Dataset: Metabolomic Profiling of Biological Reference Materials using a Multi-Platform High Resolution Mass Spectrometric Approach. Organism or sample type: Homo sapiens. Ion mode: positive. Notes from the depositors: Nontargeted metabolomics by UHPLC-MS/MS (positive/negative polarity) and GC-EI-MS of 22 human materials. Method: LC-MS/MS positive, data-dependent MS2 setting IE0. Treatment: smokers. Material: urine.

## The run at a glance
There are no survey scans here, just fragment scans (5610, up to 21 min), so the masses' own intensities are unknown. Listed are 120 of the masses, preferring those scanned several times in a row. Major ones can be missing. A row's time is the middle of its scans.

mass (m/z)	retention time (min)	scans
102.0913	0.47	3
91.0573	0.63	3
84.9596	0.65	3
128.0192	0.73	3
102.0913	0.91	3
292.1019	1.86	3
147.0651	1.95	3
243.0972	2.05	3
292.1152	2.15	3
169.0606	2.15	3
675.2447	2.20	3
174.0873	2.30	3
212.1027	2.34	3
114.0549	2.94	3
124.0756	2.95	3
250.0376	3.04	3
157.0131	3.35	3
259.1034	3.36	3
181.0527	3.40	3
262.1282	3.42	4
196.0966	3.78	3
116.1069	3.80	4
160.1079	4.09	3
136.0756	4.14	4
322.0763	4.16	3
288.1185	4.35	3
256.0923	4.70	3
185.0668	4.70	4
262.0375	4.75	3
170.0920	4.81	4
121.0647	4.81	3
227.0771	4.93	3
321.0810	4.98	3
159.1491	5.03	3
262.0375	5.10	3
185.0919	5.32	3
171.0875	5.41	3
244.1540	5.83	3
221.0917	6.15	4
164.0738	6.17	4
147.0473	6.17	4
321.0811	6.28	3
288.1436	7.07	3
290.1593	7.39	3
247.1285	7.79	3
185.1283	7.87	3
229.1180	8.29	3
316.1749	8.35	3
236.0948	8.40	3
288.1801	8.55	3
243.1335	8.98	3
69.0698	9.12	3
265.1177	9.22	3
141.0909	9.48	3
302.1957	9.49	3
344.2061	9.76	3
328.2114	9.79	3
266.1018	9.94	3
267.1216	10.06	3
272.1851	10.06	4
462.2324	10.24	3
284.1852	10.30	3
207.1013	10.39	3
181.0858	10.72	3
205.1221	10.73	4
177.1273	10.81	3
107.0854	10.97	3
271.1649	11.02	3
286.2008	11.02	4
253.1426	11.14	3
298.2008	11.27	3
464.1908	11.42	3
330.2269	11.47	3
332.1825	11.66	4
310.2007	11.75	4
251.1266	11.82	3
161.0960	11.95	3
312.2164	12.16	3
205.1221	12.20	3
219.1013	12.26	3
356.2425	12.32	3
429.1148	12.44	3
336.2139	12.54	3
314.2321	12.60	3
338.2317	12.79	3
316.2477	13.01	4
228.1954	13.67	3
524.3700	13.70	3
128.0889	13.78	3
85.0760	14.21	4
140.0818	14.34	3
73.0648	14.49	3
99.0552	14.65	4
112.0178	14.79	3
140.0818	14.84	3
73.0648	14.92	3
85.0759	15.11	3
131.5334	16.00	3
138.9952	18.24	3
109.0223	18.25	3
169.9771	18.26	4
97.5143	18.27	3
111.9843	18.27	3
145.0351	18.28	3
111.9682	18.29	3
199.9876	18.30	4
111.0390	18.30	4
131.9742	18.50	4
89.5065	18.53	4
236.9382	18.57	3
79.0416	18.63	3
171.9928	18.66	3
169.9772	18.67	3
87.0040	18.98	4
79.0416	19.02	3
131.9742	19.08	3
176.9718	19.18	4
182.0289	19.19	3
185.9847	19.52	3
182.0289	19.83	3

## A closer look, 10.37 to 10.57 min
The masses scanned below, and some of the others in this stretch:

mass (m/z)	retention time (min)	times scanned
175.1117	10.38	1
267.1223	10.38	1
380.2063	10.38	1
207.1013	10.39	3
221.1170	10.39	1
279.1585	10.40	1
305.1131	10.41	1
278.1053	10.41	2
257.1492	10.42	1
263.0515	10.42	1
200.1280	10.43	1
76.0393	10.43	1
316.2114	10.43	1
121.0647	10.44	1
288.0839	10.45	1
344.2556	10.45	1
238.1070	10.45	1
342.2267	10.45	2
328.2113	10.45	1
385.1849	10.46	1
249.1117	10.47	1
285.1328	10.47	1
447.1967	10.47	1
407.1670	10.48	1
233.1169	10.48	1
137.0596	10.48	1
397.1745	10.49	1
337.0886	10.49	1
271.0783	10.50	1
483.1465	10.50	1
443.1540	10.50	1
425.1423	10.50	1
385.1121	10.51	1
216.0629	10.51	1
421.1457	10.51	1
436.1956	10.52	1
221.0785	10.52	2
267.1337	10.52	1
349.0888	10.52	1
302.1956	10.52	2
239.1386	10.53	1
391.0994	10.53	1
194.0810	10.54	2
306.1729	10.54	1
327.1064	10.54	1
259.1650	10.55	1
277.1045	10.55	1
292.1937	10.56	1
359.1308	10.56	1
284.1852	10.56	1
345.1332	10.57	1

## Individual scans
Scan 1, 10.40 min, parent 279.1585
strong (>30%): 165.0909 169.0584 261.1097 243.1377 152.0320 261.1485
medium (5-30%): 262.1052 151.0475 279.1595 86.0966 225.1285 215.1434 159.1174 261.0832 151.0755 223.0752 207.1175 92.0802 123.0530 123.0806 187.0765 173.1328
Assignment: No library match. Formula: undetermined. Mass differences fit H2O to 261.1485, 2 H2O to 243.1377. Fragments with one fitting formula: 173.1328 C13H17+, 151.0755 C9H11O2+, 123.0806 C8H11O+, 86.0966 C5H12N+.

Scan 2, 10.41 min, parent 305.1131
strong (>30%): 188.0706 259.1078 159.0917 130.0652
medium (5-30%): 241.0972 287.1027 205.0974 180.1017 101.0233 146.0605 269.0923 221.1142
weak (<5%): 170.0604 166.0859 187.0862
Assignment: [M+H]+, C15H16N2O5, c12ccccc1c(CC(NC(=O)CCC(=O)O)C(=O)O)c[nH]2, 2-(3-carboxypropanoylamino)-3-indol-3-ylpropanoic acid [level 2]. Class: Organic acids and derivatives > Carboxylic acids and derivatives.
Annotated peaks:
  101.0233 = C4H5O3+ (*C(=O)CCC(=O)O)
  130.0652 = C9H8N+ indolylmethyl (quinolinium)
  146.0605 = C9H8NO+ (C6H9NO4 lost)
  159.0917 = C10H11N2+ tryptophan immonium
  170.0604 = C11H8NO+ (C4H9NO4 lost)
  187.0862 = C11H11N2O+ (C4H6O4 lost)
  188.0706 = C11H10NO2+ (*C(Cc1c[nH]c2ccccc12)C(=O)O)
  205.0974 = C11H13N2O2+ (*NC(Cc1c[nH]c2ccccc12)C(=O)O)
  241.0972 = C14H13N2O2+ (CH2O2 + H2O lost)
  259.1078 = C14H15N2O3+ (CH2O2 lost)
  269.0923 = C15H13N2O3+ (2 H2O lost)
  287.1027 = C15H15N2O4+ (H2O lost)

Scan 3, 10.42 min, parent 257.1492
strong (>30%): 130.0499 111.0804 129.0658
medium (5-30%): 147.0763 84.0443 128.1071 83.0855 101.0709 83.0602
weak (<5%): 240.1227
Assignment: Likely formula C12H20N2O4 ([M+H]+, ion C12H21N2O4+). Estimated probability 0.74. Likely class: Carboxylic acids and derivatives.
Annotated peaks:
  83.0602 = C4H7N2+ (C8H14O4 lost)
  83.0855 = C6H11+ (C6H10N2O4 lost)
  84.0443 = C4H6NO+ (C8H15NO3 lost)
  101.0709 = C4H9N2O+ (C8H12O3 lost)
  111.0804 = C7H11O+ (C5H10N2O3 lost)
  128.1071 = C7H14NO+ (C5H7NO3 lost)
  129.0658 = C5H9N2O2+ (C7H12O2 lost)
  130.0499 = C5H8NO3+ (C7H13NO lost)
  147.0763 = C5H11N2O3+ (C7H10O lost)
  240.1227 = C12H18NO4+ (NH3 lost)
Possible structures for C12H20N2O4 [M+H]+ (probability):
  0.17 N(2)-[(2E)-3-methylhex-2-enoyl]-glutamine, CCCC(C)=CC(=O)NC(CCC(N)=O)C(=O)O
  0.06 5-amino-2-(hept-2-enoylamino)-5-oxopentanoic acid, CCCCC=CC(=O)NC(CCC(N)=O)C(=O)O (in silico)
  0.77 none of these

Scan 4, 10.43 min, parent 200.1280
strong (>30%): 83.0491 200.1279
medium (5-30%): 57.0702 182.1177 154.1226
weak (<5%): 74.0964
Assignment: Composition C10H18NO3+; not identified further. Estimated probability 1.00.
Annotated peaks:
  57.0702 = C4H9+ (C6H9NO3 lost)
  74.0964 = C4H12N+ (C6H6O3 lost)
  83.0491 = C5H7O+ (C5H11NO2 lost)
  154.1226 = C9H16NO+ (CH2O2 lost)
  182.1177 = C10H16NO2+ (H2O lost)
  200.1279 = C10H18NO3+ (precursor)

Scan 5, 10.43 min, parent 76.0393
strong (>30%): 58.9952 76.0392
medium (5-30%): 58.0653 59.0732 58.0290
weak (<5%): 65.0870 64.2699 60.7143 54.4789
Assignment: Composition C2H6NO2+; not identified further. This scan alone may not settle the call. Much of the strong signal is not assigned to this ion.

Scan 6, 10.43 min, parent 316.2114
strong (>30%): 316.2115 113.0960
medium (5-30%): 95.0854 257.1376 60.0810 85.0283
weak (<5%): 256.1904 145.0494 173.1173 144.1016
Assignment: Likely formula C16H29NO5 ([M+H]+, ion C16H30NO5+). Estimated probability 0.89.
Annotated peaks:
  60.0810 = C3H10N+
  85.0283 = C4H5O2+
  95.0854 = C7H11+
  113.0960 = C7H13O+
  144.1016 = C7H14NO2+ (C9H16O3 lost)
  145.0494 = C6H9O4+ (C10H21NO lost)
  173.1173 = C9H17O3+ (C7H13NO2 lost)
  256.1904 = C14H26NO3+ (C2H4O2 lost)
  257.1376 = C13H21O5+ (C3H9N lost)
  316.2115 = C16H30NO5+ (precursor)

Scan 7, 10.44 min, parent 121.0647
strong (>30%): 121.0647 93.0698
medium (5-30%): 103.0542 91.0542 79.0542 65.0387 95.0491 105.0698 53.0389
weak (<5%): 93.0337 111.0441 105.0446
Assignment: Composition C8H9O+; not identified further. Estimated probability 1.00. Likely class: Benzene and substituted derivatives.
Annotated peaks:
  53.0389 = C4H5+ (C4H4O lost)
  65.0387 = C5H5+ (C3H4O lost)
  79.0542 = C6H7+ (C2H2O lost)
  91.0542 = C7H7+ (CH2O lost)
  93.0337 = C6H5O+ (C2H4 lost)
  93.0698 = C7H9+ (CO lost)
  95.0491 = C6H7O+ (C2H2 lost)
  103.0542 = C8H7+ (H2O lost)
  121.0647 = C8H9O+ (precursor)

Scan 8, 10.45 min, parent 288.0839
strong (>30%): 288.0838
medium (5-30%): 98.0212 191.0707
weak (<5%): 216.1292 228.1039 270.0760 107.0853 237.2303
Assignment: Likely formula C13H15NO5 ([M+Na]+, ion C13H15NNaO5+). Estimated probability 0.99. Likely class: Carboxylic acids and derivatives.
Annotated peaks:
  98.0212 = C2H5NNaO2+ (C11H10O3 lost)
  107.0853 = C8H11+ (C5H4NNaO5 lost)
  191.0707 = C11H11O3+ (C2H4NNaO2 lost)
  288.0838 = C13H15NNaO5+ (precursor)
Possible structures for C13H15NO5 [M+Na]+ (probability):
  0.12 COc1ccc(C=CC(=O)NCC(=O)O)cc1OC (in silico)
  0.07 COc1ccc(OC)c(C=CC(=O)NCC(=O)O)c1
  0.81 none of these

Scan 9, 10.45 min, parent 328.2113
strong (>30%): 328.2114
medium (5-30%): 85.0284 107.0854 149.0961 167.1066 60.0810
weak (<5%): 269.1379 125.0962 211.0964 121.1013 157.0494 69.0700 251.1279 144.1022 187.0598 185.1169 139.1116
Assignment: CAR 10:2;O, C17H29NO5, [M+H]+; acylcarnitine by its class-specific fragments. The places of the oxygens and of any double bond are not determined.
Annotated peaks:
  60.0810 = C3H10N+
  69.0700 = C5H9+
  85.0284 = C4H5O2+
  107.0854 = C8H11+
  121.1013 = C9H13+
  125.0962 = C8H13O+
  139.1116 = C9H15O+ (C8H15NO4 lost)
  144.1022 = C7H14NO2+ (C10H16O3 lost)
  149.0961 = C10H13O+ (C7H17NO4 lost)
  157.0494 = C7H9O4+ (C10H21NO lost)
  167.1066 = C10H15O2+ (C7H15NO3 lost)
  185.1169 = C10H17O3+ (C7H13NO2 lost)
  187.0598 = C8H11O5+ (C9H19N lost)
  211.0964 = C11H15O4+ (C6H15NO lost)
  251.1279 = C14H19O4+
  269.1379 = C14H21O5+ (C3H9N lost)
  328.2114 = C17H30NO5+ (precursor)

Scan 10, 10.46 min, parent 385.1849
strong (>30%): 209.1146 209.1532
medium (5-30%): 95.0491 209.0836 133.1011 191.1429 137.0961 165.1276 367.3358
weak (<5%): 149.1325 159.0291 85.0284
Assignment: Composition C19H29O8+; not identified further. Another ion of the same compound would help confirm this.

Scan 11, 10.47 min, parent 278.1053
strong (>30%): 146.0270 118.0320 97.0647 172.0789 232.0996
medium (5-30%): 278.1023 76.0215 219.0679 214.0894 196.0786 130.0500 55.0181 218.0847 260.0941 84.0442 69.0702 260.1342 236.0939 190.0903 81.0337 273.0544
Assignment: Likely formula C11H19NO5S ([M+H]+, ion C11H20NO5S+). Estimated probability 0.98. Likely class: Carboxylic acids and derivatives.
Annotated peaks:
  55.0181 = C3H3O+
  69.0702 = C5H9+
  76.0215 = C2H6NS+
  81.0337 = C5H5O+ (C6H15NO4S lost)
  84.0442 = C4H6NO+ (C7H14O4S lost)
  97.0647 = C6H9O+ (C5H11NO4S lost)
  118.0320 = C4H8NOS+ (C7H12O4 lost)
  130.0500 = C5H8NO3+ (C6H12O2S lost)
  146.0270 = C5H8NO2S+ (C6H12O3 lost)
  172.0789 = C8H14NOS+ (C3H6O4 lost)
  190.0903 = C8H16NO2S+ (C3H4O3 lost)
  196.0786 = C10H14NOS+
  214.0894 = C10H16NO2S+ (CH2O2 + H2O lost)
  218.0847 = C9H16NO3S+ (C2H4O2 lost)
  219.0679 = C9H15O4S+ (C2H5NO lost)
  232.0996 = C10H18NO3S+ (CH2O2 lost)
  260.0941 = C11H18NO4S+ (H2O lost)
  278.1023 = C11H20NO5S+ (precursor)
Possible structures for C11H19NO5S [M+H]+ (probability):
  0.12 6-(2-acetamido-2-carboxyethyl)sulfanylhexanoic acid, CC(=O)NC(CSCCCCCC(=O)O)C(=O)O
  0.12 CCCC(CC(=O)O)SCC(NC(C)=O)C(=O)O (in silico)
  0.76 none of these

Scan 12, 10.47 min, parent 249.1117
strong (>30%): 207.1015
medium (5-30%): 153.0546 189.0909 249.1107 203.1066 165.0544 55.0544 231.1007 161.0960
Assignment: Composition C14H17O4+; not identified further. Estimated probability 1.00.
Annotated peaks:
  55.0544 = C4H7+ (C10H10O4 lost)
  153.0546 = C8H9O3+ (C6H8O lost)
  161.0960 = C11H13O+ (C3H4O3 lost)
  165.0544 = C9H9O3+ (C5H8O lost)
  189.0909 = C12H13O2+ (C2H4O2 lost)
  203.1066 = C13H15O2+ (CH2O2 lost)
  207.1015 = C12H15O3+ (C2H2O lost)
  231.1007 = C14H15O3+ (H2O lost)
  249.1107 = C14H17O4+ (precursor)

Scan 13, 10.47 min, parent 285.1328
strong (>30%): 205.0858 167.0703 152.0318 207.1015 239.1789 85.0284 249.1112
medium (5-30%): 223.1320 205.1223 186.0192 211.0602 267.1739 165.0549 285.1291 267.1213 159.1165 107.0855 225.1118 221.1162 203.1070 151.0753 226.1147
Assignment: Likely formula C14H20O6 ([M+H]+, ion C14H21O6+). Estimated probability 0.87.
Annotated peaks:
  85.0284 = C4H5O2+
  107.0855 = C8H11+ (C6H10O6 lost)
  151.0753 = C9H11O2+ (C5H10O4 lost)
  159.1165 = C12H15+ (C2H6O6 lost)
  165.0549 = C9H9O3+ (C5H12O3 lost)
  167.0703 = C9H11O3+ (C5H10O3 lost)
  203.1070 = C13H15O2+
  205.0858 = C12H13O3+
  205.1223 = C13H17O2+ (CH4O4 lost)
  207.1015 = C12H15O3+ (C2H6O3 lost)
  211.0602 = C10H11O5+ (C4H10O lost)
  221.1162 = C13H17O3+ (CH2O2 + H2O lost)
  223.1320 = C13H19O3+ (CH2O3 lost)
  225.1118 = C12H17O4+ (C2H4O2 lost)
  249.1112 = C14H17O4+ (2 H2O lost)

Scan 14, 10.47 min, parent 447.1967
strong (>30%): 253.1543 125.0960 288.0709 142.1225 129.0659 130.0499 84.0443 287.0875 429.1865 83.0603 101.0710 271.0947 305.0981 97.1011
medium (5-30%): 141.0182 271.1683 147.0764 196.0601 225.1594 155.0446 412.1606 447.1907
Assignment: Ion formula probably C19H31N2O10+. Estimated probability 0.82.
Annotated peaks:
  83.0603 = C4H7N2+
  84.0443 = C4H6NO+
  97.1011 = C7H13+
  101.0710 = C4H9N2O+
  125.0960 = C8H13O+
  129.0659 = C5H9N2O2+
  130.0499 = C5H8NO3+
  141.0182 = C6H5O4+
  142.1225 = C8H16NO+
  147.0764 = C5H11N2O3+
  155.0446 = C6H7N2O3+
  196.0601 = C9H10NO4+
  225.1594 = C12H21N2O2+
  253.1543 = C13H21N2O3+ (C6H10O7 lost)
  271.1683 = C18H23O2+
  287.0875 = C11H15N2O7+ (C8H16O3 lost)
  288.0709 = C11H14NO8+ (C8H17NO2 lost)
  305.0981 = C11H17N2O8+ (C8H14O2 lost)
  412.1606 = C19H26NO9+ (H2O + NH3 lost)
  429.1865 = C19H29N2O9+ (H2O lost)

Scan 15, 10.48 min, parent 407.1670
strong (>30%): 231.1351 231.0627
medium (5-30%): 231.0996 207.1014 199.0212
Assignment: Likely formula C19H28O8 ([M+Na]+, ion C19H28NaO8+). Estimated probability 0.90.
Annotated peaks:
  199.0212 = C6H8NaO6+
  207.1014 = C12H15O3+
  231.0627 = C11H12NaO4+ (C8H16O4 lost)
  231.0996 = C12H16NaO3+ (C7H12O5 lost)
  231.1351 = C13H20NaO2+ (C6H8O6 lost)

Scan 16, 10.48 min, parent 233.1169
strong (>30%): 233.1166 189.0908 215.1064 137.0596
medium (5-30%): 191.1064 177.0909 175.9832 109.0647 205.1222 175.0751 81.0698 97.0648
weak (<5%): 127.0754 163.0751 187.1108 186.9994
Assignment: Composition C14H17O3+; not identified further. Estimated probability 1.00.
Annotated peaks:
  81.0698 = C6H9+ (C8H8O3 lost)
  97.0648 = C6H9O+ (C8H8O2 lost)
  109.0647 = C7H9O+ (C7H8O2 lost)
  127.0754 = C7H11O2+ (C7H6O lost)
  137.0596 = C8H9O2+ (C6H8O lost)
  163.0751 = C10H11O2+ (C4H6O lost)
  175.0751 = C11H11O2+ (C3H6O lost)
  177.0909 = C11H13O2+ (C3H4O lost)
  187.1108 = C13H15O+ (CH2O2 lost)
  189.0908 = C12H13O2+ (C2H4O lost)
  191.1064 = C12H15O2+ (C2H2O lost)
  205.1222 = C13H17O2+ (CO lost)
  215.1064 = C14H15O2+ (H2O lost)
  233.1166 = C14H17O3+ (precursor)

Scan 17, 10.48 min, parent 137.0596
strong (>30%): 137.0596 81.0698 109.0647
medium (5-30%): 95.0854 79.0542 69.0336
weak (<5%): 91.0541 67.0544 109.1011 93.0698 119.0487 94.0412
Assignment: Composition C8H9O2+; not identified further. Estimated probability 1.00.
Annotated peaks:
  67.0544 = C5H7+ (C3H2O2 lost)
  69.0336 = C4H5O+ (C4H4O lost)
  79.0542 = C6H7+ (C2H2O2 lost)
  81.0698 = C6H9+ (C2O2 lost)
  91.0541 = C7H7+ (CH2O2 lost)
  93.0698 = C7H9+ (CO2 lost)
  109.0647 = C7H9O+ (CO lost)
  119.0487 = C8H7O+ (H2O lost)
  137.0596 = C8H9O2+ (precursor)

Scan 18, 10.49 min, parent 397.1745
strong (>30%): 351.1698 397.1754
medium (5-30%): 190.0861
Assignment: [M+H]+ of C22H24N2O5: Benazeprilat, O=C(O)CN1C(=O)C(NC(CCc2ccccc2)C(=O)O)CCc2ccccc21, or an isomer much like it. Estimated probability 0.97. Likely class: Carboxylic acids and derivatives.
Annotated peaks:
  190.0861 = C11H12NO2+
  351.1698 = C21H23N2O3+ (CH2O2 lost)
  397.1754 = C22H25N2O5+ (precursor)

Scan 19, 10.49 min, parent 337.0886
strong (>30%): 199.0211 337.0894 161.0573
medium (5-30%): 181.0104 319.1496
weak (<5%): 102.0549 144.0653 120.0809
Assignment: Likely formula C14H18O8 ([M+Na]+, ion C14H18NaO8+). Estimated probability 0.98. Likely class: Organooxygen compounds.
Annotated peaks:
  161.0573 = C8H10NaO2+ (C6H8O6 lost)
  181.0104 = C6H6NaO5+ (C8H12O3 lost)
  199.0211 = C6H8NaO6+ (C8H10O2 lost)
  337.0894 = C14H18NaO8+ (precursor)

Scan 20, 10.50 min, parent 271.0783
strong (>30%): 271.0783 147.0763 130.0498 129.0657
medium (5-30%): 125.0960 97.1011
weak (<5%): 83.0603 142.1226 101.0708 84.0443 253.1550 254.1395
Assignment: Composition C10H16NaO7+; not identified further. This scan alone may not settle the call.

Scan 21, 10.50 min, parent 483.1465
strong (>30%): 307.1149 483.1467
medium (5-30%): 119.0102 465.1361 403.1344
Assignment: Likely formula C20H28O12 ([M+Na]+, ion C20H28NaO12+). Estimated probability 0.73.
Annotated peaks:
  119.0102 = C5H4NaO2+
  307.1149 = C14H20NaO6+ (C6H8O6 lost)
  465.1361 = C20H26NaO11+ (H2O lost)
  483.1467 = C20H28NaO12+ (precursor)

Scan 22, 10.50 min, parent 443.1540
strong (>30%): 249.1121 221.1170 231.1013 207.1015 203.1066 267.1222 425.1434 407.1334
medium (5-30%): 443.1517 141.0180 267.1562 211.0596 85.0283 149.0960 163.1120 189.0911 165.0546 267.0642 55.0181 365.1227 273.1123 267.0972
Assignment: Composition C20H27O11+; not identified further. Estimated probability 0.99.
Annotated peaks:
  55.0181 = C3H3O+
  85.0283 = C4H5O2+
  141.0180 = C6H5O4+
  149.0960 = C10H13O+
  163.1120 = C11H15O+
  165.0546 = C9H9O3+
  189.0911 = C12H13O2+
  203.1066 = C13H15O2+
  207.1015 = C12H15O3+
  211.0596 = C10H11O5+
  221.1170 = C13H17O3+
  231.1013 = C14H15O3+
  249.1121 = C14H17O4+ (C6H10O7 lost)
  267.1222 = C14H19O5+ (C6H8O6 lost)
  273.1123 = C16H17O4+ (C4H10O7 lost)
  365.1227 = C18H21O8+ (C2H6O3 lost)
  407.1334 = C20H23O9+ (2 H2O lost)
  425.1434 = C20H25O10+ (H2O lost)
  443.1517 = C20H27O11+ (precursor)

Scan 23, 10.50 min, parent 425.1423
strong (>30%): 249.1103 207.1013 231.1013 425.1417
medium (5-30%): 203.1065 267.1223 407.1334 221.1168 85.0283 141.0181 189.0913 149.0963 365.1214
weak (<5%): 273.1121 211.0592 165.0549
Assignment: Composition C20H25O10+; not identified further. Estimated probability 0.98.
Annotated peaks:
  85.0283 = C4H5O2+
  141.0181 = C6H5O4+
  149.0963 = C10H13O+
  165.0549 = C9H9O3+
  189.0913 = C12H13O2+
  203.1065 = C13H15O2+
  207.1013 = C12H15O3+
  211.0592 = C10H11O5+
  221.1168 = C13H17O3+
  231.1013 = C14H15O3+ (C6H10O7 lost)
  267.1223 = C14H19O5+ (C6H6O5 lost)
  273.1121 = C16H17O4+ (C4H8O6 lost)
  407.1334 = C20H23O9+ (H2O lost)
  425.1417 = C20H25O10+ (precursor)

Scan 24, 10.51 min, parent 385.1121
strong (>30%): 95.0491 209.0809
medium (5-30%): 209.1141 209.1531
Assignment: Likely formula C17H20O10 ([M+H]+, ion C17H21O10+). Estimated probability 0.91.
Annotated peaks:
  95.0491 = C6H7O+
  209.0809 = C11H13O4+ (C6H8O6 lost)

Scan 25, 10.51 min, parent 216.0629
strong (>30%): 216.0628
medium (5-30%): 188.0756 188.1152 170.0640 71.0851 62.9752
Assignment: Composition C10H11NNaO3+; not identified further. Another ion of the same compound would help confirm this.

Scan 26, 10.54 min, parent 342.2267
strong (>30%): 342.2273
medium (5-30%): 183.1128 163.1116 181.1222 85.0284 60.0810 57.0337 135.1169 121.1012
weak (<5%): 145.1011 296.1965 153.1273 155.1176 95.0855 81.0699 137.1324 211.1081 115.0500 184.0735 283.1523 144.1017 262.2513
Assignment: Fragments are those of a acylcarnitine. Mass fits CAR 11:2;O, C18H31NO5, as [M+H]+.
Annotated peaks:
  57.0337 = C3H5O+
  60.0810 = C3H10N+
  81.0699 = C6H9+
  85.0284 = C4H5O2+
  95.0855 = C7H11+
  121.1012 = C9H13+
  135.1169 = C10H15+
  137.1324 = C10H17+
  144.1017 = C7H14NO2+ (C11H18O3 lost)
  145.1011 = C11H13+
  153.1273 = C10H17O+ (C8H15NO4 lost)
  163.1116 = C11H15O+ (C7H17NO4 lost)
  181.1222 = C11H17O2+ (C7H15NO3 lost)
  342.2273 = C18H32NO5+ (precursor)

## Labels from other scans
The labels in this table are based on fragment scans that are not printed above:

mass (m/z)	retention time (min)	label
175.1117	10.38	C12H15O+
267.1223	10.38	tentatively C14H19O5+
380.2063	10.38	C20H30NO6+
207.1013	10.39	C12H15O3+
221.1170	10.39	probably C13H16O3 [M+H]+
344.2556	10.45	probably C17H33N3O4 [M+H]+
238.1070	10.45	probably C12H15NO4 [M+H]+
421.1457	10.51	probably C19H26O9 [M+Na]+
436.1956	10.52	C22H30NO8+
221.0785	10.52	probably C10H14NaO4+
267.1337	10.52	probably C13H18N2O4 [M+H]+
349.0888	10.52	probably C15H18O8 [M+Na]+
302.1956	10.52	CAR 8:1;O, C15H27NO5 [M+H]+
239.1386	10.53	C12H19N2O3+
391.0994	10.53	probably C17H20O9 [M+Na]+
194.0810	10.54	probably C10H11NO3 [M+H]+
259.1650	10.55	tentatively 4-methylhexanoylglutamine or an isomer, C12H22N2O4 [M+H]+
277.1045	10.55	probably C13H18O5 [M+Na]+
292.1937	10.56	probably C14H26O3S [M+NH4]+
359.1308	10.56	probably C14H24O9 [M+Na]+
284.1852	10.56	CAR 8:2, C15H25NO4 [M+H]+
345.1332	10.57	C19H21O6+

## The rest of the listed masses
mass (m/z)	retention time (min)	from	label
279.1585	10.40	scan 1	unassigned
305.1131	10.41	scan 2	putatively 2-(3-carboxypropanoylamino)-3-indol-3-ylpropanoic acid, C15H16N2O5 [M+H]+
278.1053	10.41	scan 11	probably C11H19NO5S [M+H]+
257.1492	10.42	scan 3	probably C12H20N2O4 [M+H]+
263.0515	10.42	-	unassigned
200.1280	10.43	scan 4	C10H18NO3+
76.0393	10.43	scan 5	probably C2H6NO2+ (the spectrum may be mixed)
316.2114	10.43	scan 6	probably C16H29NO5 [M+H]+
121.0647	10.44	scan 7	C8H9O+
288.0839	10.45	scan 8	probably C13H15NO5 [M+Na]+
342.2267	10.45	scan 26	CAR 11:2;O, C18H31NO5 [M+H]+
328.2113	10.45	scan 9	CAR 10:2;O, C17H29NO5 [M+H]+
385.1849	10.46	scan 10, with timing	probably [M+H]+ of the molecule that gives 407.1670 (C19H28O8)
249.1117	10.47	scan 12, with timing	probably [M+H-2H2O]+ of the molecule that gives 285.1328 (C14H20O6)
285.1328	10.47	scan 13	probably C14H20O6 [M+H]+
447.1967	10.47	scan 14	tentatively C19H31N2O10+
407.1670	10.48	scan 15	probably C19H28O8 [M+Na]+
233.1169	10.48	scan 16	C14H17O3+
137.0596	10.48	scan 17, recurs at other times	C8H9O2+ (perhaps background, or a peak's tail)
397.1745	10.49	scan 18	Benazeprilat or an isomer, C22H24N2O5 [M+H]+
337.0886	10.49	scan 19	probably C14H18O8 [M+Na]+
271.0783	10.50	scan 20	probably C10H16NaO7+
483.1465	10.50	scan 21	probably C20H28O12 [M+Na]+
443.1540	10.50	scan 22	C20H27O11+
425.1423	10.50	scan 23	C20H25O10+
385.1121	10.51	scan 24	probably C17H20O10 [M+H]+
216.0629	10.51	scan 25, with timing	probably [M+Na]+ of the molecule that gives 194.0810 (C10H11NO3)
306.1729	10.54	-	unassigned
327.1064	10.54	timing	probably [M+H]+ of the molecule that gives 349.0888 (C15H18O8)

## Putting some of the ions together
- At 10.47 min, 2 masses probably come from one molecule, C14H20O6: 285.1328 [M+H]+ and 249.1117 [M+H-2H2O]+.
- At 10.48 min, 2 masses probably come from one molecule, C19H28O8: 407.1670 [M+Na]+ and 385.1849 [M+H]+.
- At 10.52 min, 2 masses probably come from one molecule, C15H18O8: 349.0888 [M+Na]+ and 327.1064 [M+H]+.
- At 10.54 min, 2 masses probably come from one molecule, C10H11NO3: 194.0810 [M+H]+ and 216.0629 [M+Na]+.